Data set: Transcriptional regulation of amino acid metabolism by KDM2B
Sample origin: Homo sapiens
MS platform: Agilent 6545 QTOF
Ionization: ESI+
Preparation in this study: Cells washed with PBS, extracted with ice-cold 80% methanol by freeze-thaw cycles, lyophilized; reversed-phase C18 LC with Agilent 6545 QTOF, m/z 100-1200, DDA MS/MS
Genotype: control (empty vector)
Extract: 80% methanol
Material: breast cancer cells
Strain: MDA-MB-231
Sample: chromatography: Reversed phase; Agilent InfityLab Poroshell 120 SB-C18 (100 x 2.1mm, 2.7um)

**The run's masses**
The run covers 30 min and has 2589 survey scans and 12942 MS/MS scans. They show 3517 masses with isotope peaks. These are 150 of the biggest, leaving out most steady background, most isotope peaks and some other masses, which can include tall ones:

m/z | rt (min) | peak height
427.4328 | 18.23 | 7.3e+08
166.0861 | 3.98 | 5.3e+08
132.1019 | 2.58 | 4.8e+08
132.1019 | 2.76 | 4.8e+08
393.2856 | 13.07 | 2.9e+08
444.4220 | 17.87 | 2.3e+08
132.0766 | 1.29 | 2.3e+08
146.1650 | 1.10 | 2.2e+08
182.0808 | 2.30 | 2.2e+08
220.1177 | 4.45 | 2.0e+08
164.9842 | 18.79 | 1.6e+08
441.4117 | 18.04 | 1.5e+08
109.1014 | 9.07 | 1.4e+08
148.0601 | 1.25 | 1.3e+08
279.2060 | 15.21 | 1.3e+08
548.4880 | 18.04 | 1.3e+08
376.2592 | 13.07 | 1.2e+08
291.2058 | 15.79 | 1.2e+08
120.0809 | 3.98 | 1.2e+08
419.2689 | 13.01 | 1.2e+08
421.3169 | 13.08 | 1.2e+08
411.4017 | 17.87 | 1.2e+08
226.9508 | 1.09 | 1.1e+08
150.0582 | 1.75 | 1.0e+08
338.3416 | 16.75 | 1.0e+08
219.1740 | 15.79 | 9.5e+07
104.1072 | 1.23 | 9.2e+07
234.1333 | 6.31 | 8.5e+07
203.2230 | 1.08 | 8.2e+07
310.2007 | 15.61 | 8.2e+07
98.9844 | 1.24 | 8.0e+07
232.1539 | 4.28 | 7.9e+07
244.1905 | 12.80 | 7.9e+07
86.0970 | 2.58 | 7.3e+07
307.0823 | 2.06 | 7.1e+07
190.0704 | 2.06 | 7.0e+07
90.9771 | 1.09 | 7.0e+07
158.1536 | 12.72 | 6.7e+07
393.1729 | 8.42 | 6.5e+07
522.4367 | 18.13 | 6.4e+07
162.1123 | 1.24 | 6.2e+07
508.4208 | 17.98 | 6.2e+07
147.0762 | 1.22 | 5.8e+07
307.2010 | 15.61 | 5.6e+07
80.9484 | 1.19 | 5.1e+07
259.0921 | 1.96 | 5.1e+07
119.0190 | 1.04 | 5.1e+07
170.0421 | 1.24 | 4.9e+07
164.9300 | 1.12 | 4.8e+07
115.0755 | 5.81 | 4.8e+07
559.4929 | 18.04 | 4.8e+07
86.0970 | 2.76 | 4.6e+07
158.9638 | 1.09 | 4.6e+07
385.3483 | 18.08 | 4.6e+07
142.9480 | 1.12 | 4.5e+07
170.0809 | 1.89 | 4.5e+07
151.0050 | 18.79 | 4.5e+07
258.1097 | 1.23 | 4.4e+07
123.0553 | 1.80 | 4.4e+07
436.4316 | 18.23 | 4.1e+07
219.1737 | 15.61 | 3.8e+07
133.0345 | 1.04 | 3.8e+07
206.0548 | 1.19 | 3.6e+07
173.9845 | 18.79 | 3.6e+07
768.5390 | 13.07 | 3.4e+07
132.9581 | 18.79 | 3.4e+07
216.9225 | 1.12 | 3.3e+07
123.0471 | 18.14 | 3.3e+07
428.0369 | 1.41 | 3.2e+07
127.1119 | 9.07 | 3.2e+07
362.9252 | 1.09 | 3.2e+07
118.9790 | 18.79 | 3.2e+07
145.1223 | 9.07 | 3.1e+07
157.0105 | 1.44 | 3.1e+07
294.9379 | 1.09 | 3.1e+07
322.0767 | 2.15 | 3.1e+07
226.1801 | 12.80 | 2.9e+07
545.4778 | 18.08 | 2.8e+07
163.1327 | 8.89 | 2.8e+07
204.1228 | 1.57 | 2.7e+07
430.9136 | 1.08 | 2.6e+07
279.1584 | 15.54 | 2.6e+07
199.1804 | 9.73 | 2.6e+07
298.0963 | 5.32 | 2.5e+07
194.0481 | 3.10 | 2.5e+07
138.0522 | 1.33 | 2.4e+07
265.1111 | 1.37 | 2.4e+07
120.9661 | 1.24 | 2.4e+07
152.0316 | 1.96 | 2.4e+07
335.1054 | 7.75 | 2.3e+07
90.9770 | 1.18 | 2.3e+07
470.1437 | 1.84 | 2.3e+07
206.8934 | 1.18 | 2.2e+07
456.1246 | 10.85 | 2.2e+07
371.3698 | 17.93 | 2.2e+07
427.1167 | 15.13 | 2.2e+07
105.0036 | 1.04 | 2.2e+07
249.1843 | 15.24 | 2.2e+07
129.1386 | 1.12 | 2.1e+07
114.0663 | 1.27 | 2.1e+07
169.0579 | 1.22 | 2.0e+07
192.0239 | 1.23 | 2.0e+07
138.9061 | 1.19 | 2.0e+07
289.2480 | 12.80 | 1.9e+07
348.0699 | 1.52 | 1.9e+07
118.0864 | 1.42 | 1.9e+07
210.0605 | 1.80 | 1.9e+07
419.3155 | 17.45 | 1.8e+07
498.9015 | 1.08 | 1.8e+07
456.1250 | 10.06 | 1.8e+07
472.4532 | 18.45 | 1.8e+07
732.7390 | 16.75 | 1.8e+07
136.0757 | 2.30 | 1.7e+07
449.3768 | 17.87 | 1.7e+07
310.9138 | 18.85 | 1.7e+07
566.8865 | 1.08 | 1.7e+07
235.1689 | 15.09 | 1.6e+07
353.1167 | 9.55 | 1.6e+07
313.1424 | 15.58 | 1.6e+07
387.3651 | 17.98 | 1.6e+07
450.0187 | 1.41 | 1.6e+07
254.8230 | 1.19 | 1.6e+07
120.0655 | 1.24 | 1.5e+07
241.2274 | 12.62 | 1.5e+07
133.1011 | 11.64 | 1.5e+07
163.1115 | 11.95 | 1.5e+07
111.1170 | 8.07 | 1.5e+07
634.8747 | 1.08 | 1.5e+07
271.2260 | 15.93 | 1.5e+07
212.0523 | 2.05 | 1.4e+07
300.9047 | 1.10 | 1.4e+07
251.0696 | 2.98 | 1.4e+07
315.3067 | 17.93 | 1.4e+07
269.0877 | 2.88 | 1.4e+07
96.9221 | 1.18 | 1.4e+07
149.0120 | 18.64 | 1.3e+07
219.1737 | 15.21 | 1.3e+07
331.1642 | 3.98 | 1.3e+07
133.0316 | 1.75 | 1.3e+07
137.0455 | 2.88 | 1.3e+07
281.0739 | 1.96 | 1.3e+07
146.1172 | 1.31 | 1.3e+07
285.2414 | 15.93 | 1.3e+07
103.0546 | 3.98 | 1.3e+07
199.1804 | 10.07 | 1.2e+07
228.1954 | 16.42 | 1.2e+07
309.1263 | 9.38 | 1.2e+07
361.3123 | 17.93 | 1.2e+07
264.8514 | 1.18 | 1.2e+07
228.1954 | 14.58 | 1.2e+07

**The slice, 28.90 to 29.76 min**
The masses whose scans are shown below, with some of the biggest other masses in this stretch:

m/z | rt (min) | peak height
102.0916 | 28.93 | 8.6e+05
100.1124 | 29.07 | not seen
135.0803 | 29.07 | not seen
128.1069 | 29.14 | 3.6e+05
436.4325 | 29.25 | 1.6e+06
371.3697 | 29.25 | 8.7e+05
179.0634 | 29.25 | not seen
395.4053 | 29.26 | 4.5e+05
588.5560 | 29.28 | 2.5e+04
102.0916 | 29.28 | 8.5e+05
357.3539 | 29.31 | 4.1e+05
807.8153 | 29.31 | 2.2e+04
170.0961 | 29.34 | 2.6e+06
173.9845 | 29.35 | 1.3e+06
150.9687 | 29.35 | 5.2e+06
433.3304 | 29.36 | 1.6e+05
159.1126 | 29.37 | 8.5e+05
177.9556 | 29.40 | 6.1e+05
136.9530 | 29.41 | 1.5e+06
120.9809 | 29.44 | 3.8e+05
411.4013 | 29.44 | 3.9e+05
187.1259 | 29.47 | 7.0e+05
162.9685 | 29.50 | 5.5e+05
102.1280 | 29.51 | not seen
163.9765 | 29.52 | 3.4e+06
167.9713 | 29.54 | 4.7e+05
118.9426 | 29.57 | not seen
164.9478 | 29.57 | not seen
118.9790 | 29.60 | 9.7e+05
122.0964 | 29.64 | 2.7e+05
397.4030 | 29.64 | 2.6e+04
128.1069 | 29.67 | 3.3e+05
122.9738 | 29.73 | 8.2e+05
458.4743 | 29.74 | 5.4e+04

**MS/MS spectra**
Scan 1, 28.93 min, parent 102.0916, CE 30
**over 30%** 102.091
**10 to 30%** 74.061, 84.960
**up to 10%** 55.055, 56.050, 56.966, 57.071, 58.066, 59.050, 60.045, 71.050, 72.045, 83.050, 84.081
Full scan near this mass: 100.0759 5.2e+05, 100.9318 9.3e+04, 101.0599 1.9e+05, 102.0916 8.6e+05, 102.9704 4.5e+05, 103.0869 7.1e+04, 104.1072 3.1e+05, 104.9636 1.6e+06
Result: Ion formula C5H12NO+; adduct and structure open.
Peak assignments:
55.055 C4H7+
56.050 C3H6N+
57.071 C4H9+
58.066 C3H8N+
59.050 C3H7O+
60.045 C2H6NO+
71.050 C4H7O+
72.045 C3H6NO+
74.061 C3H8NO+
84.081 C5H10N+
102.091 precursor

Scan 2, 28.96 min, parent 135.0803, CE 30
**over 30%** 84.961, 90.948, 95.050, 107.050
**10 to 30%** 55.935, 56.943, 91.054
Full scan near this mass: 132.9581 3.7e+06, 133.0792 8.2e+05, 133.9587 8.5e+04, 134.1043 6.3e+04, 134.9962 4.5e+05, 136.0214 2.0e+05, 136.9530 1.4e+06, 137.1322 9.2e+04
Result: Ion formula C9H11O+; adduct and structure open.
Peak assignments:
91.054 C7H7+
95.050 C6H7O+
107.050 C7H7O+

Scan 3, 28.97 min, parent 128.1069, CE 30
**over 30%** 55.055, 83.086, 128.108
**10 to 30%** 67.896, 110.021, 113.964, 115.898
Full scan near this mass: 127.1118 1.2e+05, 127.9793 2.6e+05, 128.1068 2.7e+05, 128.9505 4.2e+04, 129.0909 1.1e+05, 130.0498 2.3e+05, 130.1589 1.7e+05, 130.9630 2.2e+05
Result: Ion formula C7H14NO+; adduct and structure open.
Peak assignments:
55.055 C4H7+
83.086 C6H11+
128.108 precursor

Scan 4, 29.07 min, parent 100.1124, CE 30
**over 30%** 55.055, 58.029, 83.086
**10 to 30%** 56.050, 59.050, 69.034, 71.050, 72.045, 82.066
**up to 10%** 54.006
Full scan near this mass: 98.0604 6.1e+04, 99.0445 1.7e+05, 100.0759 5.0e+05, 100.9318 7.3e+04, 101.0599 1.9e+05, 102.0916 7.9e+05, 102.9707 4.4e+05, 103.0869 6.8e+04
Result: C6H14N+; most likely C6H13N as [M+H]+. No structure assigned.
Peak assignments:
55.055 C4H7+
56.050 C3H6N+
83.086 C6H11+
Ranked candidates for C6H13N [M+H]+:
Cyclohexylamine, NC1CCCCC1, p=0.43
something else, p=0.57

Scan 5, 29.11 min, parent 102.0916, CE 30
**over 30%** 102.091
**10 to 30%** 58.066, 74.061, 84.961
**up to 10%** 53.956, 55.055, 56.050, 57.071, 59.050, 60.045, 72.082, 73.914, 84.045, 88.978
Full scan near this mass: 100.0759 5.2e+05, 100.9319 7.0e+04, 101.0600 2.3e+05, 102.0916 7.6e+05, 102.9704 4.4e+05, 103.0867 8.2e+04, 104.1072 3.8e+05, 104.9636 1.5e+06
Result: Ion formula C5H12NO+; adduct and structure open.
Peak assignments:
55.055 C4H7+
56.050 C3H6N+
57.071 C4H9+
58.066 C3H8N+
59.050 C3H7O+
60.045 C2H6NO+
72.082 C4H10N+
74.061 C3H8NO+
102.091 precursor

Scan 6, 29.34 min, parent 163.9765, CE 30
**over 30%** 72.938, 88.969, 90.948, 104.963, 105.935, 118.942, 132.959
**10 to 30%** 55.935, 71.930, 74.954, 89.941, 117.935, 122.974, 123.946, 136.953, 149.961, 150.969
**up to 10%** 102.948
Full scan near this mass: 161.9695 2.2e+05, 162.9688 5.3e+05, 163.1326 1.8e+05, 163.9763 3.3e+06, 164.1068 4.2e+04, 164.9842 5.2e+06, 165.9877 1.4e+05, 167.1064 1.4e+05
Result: Reads as inorganic or metal-containing ion.

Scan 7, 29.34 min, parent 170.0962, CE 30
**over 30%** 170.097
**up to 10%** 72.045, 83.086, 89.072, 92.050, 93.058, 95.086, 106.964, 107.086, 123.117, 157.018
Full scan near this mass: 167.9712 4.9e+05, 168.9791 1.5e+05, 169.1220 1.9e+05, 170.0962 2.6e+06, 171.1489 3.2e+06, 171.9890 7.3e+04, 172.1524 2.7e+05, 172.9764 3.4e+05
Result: Ion formula C12H12N+; adduct and structure open.

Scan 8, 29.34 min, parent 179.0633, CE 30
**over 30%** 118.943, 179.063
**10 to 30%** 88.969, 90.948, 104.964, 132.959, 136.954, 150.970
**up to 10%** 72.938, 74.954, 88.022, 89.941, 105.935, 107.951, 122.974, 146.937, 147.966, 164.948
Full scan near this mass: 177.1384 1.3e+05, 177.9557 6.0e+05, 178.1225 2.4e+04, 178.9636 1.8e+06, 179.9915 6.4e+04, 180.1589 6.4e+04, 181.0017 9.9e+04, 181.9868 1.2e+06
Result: Reads as inorganic or metal-containing ion.

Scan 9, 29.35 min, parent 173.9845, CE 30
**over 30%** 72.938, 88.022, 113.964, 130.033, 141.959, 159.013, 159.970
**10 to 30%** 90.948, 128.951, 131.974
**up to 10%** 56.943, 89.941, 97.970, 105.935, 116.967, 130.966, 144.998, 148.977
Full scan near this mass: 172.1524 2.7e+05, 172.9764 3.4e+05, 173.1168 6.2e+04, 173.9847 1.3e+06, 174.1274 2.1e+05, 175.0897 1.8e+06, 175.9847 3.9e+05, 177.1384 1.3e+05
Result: Reads as inorganic or metal-containing ion.

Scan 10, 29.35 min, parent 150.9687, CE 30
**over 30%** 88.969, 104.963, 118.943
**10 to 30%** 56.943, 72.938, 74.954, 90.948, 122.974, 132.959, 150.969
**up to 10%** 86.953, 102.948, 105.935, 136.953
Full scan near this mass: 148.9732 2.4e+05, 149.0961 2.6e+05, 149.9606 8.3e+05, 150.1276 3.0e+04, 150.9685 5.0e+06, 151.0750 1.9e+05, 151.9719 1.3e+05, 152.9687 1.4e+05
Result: Reads as inorganic or metal-containing ion.

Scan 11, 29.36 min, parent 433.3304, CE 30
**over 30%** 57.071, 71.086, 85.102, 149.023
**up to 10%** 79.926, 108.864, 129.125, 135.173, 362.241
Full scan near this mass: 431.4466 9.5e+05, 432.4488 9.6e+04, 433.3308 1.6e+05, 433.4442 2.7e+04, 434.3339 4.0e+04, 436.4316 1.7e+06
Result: Tentative composition C27H45O4+. The call may need more than this one scan.
Peak assignments:
57.071 C4H9+
71.086 C5H11+
85.102 C6H13+
149.023 C8H5O3+

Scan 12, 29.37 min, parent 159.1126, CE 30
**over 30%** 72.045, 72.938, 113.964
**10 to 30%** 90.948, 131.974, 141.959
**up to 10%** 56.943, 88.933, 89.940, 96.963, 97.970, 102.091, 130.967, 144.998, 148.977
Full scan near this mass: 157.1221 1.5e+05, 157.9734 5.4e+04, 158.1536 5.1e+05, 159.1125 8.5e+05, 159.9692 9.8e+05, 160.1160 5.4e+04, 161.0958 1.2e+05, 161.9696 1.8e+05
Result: C7H15N2O2+; most likely C7H14N2O2 as [M+H]+. No structure assigned. Much of the strong signal is not assigned to this ion.

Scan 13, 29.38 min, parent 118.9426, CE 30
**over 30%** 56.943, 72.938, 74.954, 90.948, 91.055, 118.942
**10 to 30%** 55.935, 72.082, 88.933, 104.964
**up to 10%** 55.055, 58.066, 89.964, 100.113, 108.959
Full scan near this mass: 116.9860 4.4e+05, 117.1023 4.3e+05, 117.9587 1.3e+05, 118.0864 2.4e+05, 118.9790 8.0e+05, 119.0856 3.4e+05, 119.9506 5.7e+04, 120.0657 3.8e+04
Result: Likely iron adduct ion: FeCH3O3+.

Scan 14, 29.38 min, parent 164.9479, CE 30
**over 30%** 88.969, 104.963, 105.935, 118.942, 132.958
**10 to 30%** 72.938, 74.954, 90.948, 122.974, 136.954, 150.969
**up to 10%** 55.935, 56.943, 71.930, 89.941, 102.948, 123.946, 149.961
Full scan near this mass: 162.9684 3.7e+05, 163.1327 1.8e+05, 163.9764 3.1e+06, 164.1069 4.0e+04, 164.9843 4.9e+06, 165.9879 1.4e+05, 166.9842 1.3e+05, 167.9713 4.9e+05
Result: Likely iron adduct ion: FeC2H5O5+.

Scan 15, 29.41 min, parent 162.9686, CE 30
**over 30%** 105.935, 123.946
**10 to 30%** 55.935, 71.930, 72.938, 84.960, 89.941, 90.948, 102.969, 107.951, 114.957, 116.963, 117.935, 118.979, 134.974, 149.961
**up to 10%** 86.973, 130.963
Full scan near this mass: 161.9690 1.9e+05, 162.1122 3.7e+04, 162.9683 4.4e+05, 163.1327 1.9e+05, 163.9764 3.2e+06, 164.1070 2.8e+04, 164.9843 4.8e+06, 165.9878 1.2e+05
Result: Reads as inorganic or metal-containing ion.

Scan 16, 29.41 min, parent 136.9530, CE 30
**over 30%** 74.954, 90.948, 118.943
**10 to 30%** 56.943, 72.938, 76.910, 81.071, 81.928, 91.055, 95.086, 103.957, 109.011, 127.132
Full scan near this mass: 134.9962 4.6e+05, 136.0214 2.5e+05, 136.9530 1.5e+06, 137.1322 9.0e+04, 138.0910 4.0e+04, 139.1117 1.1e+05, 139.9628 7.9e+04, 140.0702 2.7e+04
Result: Reads as inorganic or metal-containing ion.

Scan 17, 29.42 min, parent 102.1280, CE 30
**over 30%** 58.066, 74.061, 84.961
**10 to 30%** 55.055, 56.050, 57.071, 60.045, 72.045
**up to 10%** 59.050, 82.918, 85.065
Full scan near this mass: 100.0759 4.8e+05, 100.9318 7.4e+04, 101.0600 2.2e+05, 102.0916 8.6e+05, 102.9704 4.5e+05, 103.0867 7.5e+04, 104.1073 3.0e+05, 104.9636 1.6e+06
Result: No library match. No formula scored well. Losses from the precursor: C2H7N to 57.071.

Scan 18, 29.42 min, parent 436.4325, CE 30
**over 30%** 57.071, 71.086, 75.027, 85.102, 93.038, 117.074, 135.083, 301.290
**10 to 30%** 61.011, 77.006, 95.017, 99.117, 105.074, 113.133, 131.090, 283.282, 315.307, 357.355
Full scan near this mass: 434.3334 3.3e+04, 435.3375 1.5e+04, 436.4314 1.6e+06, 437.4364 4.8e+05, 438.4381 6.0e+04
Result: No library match. No formula scored well. Low-mass fragments fit 113.133 C8H17+, 99.117 C7H15+, 85.102 C6H13+, 71.086 C5H11+.

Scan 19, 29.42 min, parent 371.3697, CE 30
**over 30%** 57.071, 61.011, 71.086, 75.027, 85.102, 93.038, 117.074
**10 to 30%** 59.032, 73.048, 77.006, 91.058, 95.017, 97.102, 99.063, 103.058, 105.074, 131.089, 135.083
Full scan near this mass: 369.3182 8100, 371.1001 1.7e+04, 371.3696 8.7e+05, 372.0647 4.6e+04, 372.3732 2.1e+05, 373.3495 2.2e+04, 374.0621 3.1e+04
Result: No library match. No formula scored well. Low-mass fragments fit 97.102 C7H13+, 85.102 C6H13+, 71.086 C5H11+.

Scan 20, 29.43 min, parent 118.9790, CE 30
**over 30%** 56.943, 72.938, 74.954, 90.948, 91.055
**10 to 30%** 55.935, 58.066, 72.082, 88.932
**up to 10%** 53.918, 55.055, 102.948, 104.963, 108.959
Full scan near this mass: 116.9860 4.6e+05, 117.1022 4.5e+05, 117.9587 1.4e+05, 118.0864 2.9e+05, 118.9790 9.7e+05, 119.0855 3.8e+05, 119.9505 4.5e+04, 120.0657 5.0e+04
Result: Reads as inorganic or metal-containing ion.

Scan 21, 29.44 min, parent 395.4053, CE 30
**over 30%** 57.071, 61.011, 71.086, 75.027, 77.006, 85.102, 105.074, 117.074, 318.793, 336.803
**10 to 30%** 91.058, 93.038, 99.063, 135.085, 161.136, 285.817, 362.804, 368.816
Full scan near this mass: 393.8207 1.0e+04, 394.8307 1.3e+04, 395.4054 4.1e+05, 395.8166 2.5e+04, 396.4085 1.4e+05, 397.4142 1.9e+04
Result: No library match. No formula scored well. Low-mass fragments fit 85.102 C6H13+, 71.086 C5H11+.

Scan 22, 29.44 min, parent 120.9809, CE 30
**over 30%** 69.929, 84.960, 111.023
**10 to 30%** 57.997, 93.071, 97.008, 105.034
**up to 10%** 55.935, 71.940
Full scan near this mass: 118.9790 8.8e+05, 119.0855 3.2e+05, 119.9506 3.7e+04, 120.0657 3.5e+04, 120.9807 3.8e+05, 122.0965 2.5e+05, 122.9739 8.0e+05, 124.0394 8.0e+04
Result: Reads as inorganic or metal-containing ion.

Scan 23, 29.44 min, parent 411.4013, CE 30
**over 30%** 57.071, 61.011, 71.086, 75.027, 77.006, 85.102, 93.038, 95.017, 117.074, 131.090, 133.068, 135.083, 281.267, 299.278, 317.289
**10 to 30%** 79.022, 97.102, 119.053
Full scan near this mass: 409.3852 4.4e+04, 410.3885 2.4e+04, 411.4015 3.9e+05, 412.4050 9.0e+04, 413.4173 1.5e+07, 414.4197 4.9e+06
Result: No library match. No formula scored well. Low-mass fragments fit 97.102 C7H13+, 85.102 C6H13+.

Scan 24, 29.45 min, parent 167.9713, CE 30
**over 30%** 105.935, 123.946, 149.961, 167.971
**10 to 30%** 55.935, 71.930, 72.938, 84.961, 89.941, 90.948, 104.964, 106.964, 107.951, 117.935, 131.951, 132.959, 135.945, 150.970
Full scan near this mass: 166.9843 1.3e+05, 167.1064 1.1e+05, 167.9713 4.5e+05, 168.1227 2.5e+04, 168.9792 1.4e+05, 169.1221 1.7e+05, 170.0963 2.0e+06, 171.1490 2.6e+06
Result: Reads as inorganic or metal-containing ion.

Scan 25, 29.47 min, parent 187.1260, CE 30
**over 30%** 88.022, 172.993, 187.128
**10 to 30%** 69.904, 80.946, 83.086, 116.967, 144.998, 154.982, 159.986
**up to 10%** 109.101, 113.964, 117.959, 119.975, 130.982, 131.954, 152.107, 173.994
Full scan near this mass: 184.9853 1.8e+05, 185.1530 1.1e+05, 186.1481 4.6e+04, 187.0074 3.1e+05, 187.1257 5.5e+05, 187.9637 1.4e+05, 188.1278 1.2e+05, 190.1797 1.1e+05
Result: C9H19N2S+; most likely C9H18N2S as [M+H]+. No structure assigned.

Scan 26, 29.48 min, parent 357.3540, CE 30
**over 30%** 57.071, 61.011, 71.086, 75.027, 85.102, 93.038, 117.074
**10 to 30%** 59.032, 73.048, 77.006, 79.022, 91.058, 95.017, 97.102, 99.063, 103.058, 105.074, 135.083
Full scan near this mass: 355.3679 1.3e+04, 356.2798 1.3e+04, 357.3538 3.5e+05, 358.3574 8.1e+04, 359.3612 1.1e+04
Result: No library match. No formula scored well. Low-mass fragments fit 97.102 C7H13+, 85.102 C6H13+, 71.086 C5H11+.

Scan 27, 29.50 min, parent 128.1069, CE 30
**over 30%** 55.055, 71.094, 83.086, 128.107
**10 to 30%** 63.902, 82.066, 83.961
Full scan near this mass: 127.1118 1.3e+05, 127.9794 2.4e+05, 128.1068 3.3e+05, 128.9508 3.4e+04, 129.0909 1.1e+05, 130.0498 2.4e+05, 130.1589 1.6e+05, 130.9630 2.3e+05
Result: C7H14NO+; most likely C7H13NO as [M+H]+. No structure assigned.
Peak assignments:
55.055 C4H7+
82.066 C5H8N+
83.086 C6H11+
128.107 precursor
Ranked candidates for C7H13NO [M+H]+:
N-Cyclohexylformamide, O=CNC1CCCCC1, p=0.47
2-hydroxy-4-methylhexanenitrile, CCC(C)CC(O)C#N, p=0.03
something else, p=0.50

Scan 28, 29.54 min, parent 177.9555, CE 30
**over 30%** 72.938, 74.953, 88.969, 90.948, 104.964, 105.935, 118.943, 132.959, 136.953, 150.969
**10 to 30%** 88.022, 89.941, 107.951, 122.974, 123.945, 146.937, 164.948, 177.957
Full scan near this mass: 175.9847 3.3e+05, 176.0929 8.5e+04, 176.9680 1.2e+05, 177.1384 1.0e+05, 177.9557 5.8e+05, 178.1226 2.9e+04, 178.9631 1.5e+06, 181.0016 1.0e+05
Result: Reads as inorganic or metal-containing ion.

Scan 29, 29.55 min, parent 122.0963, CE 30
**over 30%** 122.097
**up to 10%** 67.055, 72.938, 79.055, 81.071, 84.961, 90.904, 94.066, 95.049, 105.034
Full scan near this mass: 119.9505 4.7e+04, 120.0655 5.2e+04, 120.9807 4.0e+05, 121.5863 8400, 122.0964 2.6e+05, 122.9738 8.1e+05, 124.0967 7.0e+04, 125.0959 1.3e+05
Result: Ion formula C8H12N+; adduct and structure open.

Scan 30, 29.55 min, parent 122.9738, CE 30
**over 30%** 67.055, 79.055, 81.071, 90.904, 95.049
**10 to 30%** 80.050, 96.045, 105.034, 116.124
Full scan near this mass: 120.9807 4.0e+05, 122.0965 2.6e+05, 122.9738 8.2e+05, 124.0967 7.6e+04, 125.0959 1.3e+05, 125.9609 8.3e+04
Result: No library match. No formula scored well.

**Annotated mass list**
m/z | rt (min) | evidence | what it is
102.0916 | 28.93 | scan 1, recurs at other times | C5H12NO+ (perhaps background, or a peak's tail)
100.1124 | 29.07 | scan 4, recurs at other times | probably C6H13N [M+H]+ (not in the survey scan, so doubtful) (perhaps background, or a peak's tail)
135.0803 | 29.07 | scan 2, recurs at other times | C9H11O+ (not in the survey scan, so doubtful) (perhaps background, or a peak's tail)
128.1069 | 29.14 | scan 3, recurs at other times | C7H14NO+ (perhaps background, or a peak's tail)
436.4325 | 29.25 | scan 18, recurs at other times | unknown (perhaps background, or a peak's tail)
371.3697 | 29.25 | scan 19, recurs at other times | unknown (perhaps background, or a peak's tail)
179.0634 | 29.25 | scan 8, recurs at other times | probably an inorganic or metal-containing ion (not in the survey scan, so doubtful) (perhaps background, or a peak's tail)
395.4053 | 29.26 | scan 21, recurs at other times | unknown (perhaps background, or a peak's tail)
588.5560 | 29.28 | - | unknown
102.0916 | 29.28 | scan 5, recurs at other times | C5H12NO+ (perhaps background, or a peak's tail)
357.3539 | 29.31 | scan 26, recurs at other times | unknown (perhaps background, or a peak's tail)
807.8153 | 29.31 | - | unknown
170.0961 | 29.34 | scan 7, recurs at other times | probably C12H12N+ (perhaps background, or a peak's tail)
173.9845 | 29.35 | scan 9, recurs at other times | probably an inorganic or metal-containing ion (perhaps background, or a peak's tail)
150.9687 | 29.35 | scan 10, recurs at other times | probably an inorganic or metal-containing ion (perhaps background, or a peak's tail)
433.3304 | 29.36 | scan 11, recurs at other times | tentatively C27H45O4+ (perhaps background, or a peak's tail)
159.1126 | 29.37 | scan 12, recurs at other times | probably C7H14N2O2 [M+H]+ (the spectrum may be mixed) (perhaps background, or a peak's tail)
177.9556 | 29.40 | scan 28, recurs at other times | probably an inorganic or metal-containing ion (perhaps background, or a peak's tail)
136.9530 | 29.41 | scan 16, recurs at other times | probably an inorganic or metal-containing ion (perhaps background, or a peak's tail)
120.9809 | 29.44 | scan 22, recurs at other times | probably an inorganic or metal-containing ion (perhaps background, or a peak's tail)
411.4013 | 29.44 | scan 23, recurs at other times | unknown (perhaps background, or a peak's tail)
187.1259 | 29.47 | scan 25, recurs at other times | probably C9H18N2S [M+H]+ (perhaps background, or a peak's tail)
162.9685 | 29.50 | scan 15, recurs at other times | probably an inorganic or metal-containing ion (perhaps background, or a peak's tail)
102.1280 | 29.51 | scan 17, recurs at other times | unknown (perhaps background, or a peak's tail)
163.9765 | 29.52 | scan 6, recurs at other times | probably an inorganic or metal-containing ion (perhaps background, or a peak's tail)
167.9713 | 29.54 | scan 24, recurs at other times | probably an inorganic or metal-containing ion (perhaps background, or a peak's tail)
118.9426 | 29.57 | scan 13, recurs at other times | probably an iron adduct ion (not in the survey scan, so doubtful) (perhaps background, or a peak's tail)
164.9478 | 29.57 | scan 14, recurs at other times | probably an iron adduct ion (not in the survey scan, so doubtful) (perhaps background, or a peak's tail)
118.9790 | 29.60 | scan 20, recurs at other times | probably an inorganic or metal-containing ion (perhaps background, or a peak's tail)
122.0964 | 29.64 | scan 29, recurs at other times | probably C8H12N+ (perhaps background, or a peak's tail)
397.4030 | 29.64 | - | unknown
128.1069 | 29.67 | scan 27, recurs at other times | probably C7H13NO [M+H]+ (perhaps background, or a peak's tail)
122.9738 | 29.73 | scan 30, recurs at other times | unknown (perhaps background, or a peak's tail)
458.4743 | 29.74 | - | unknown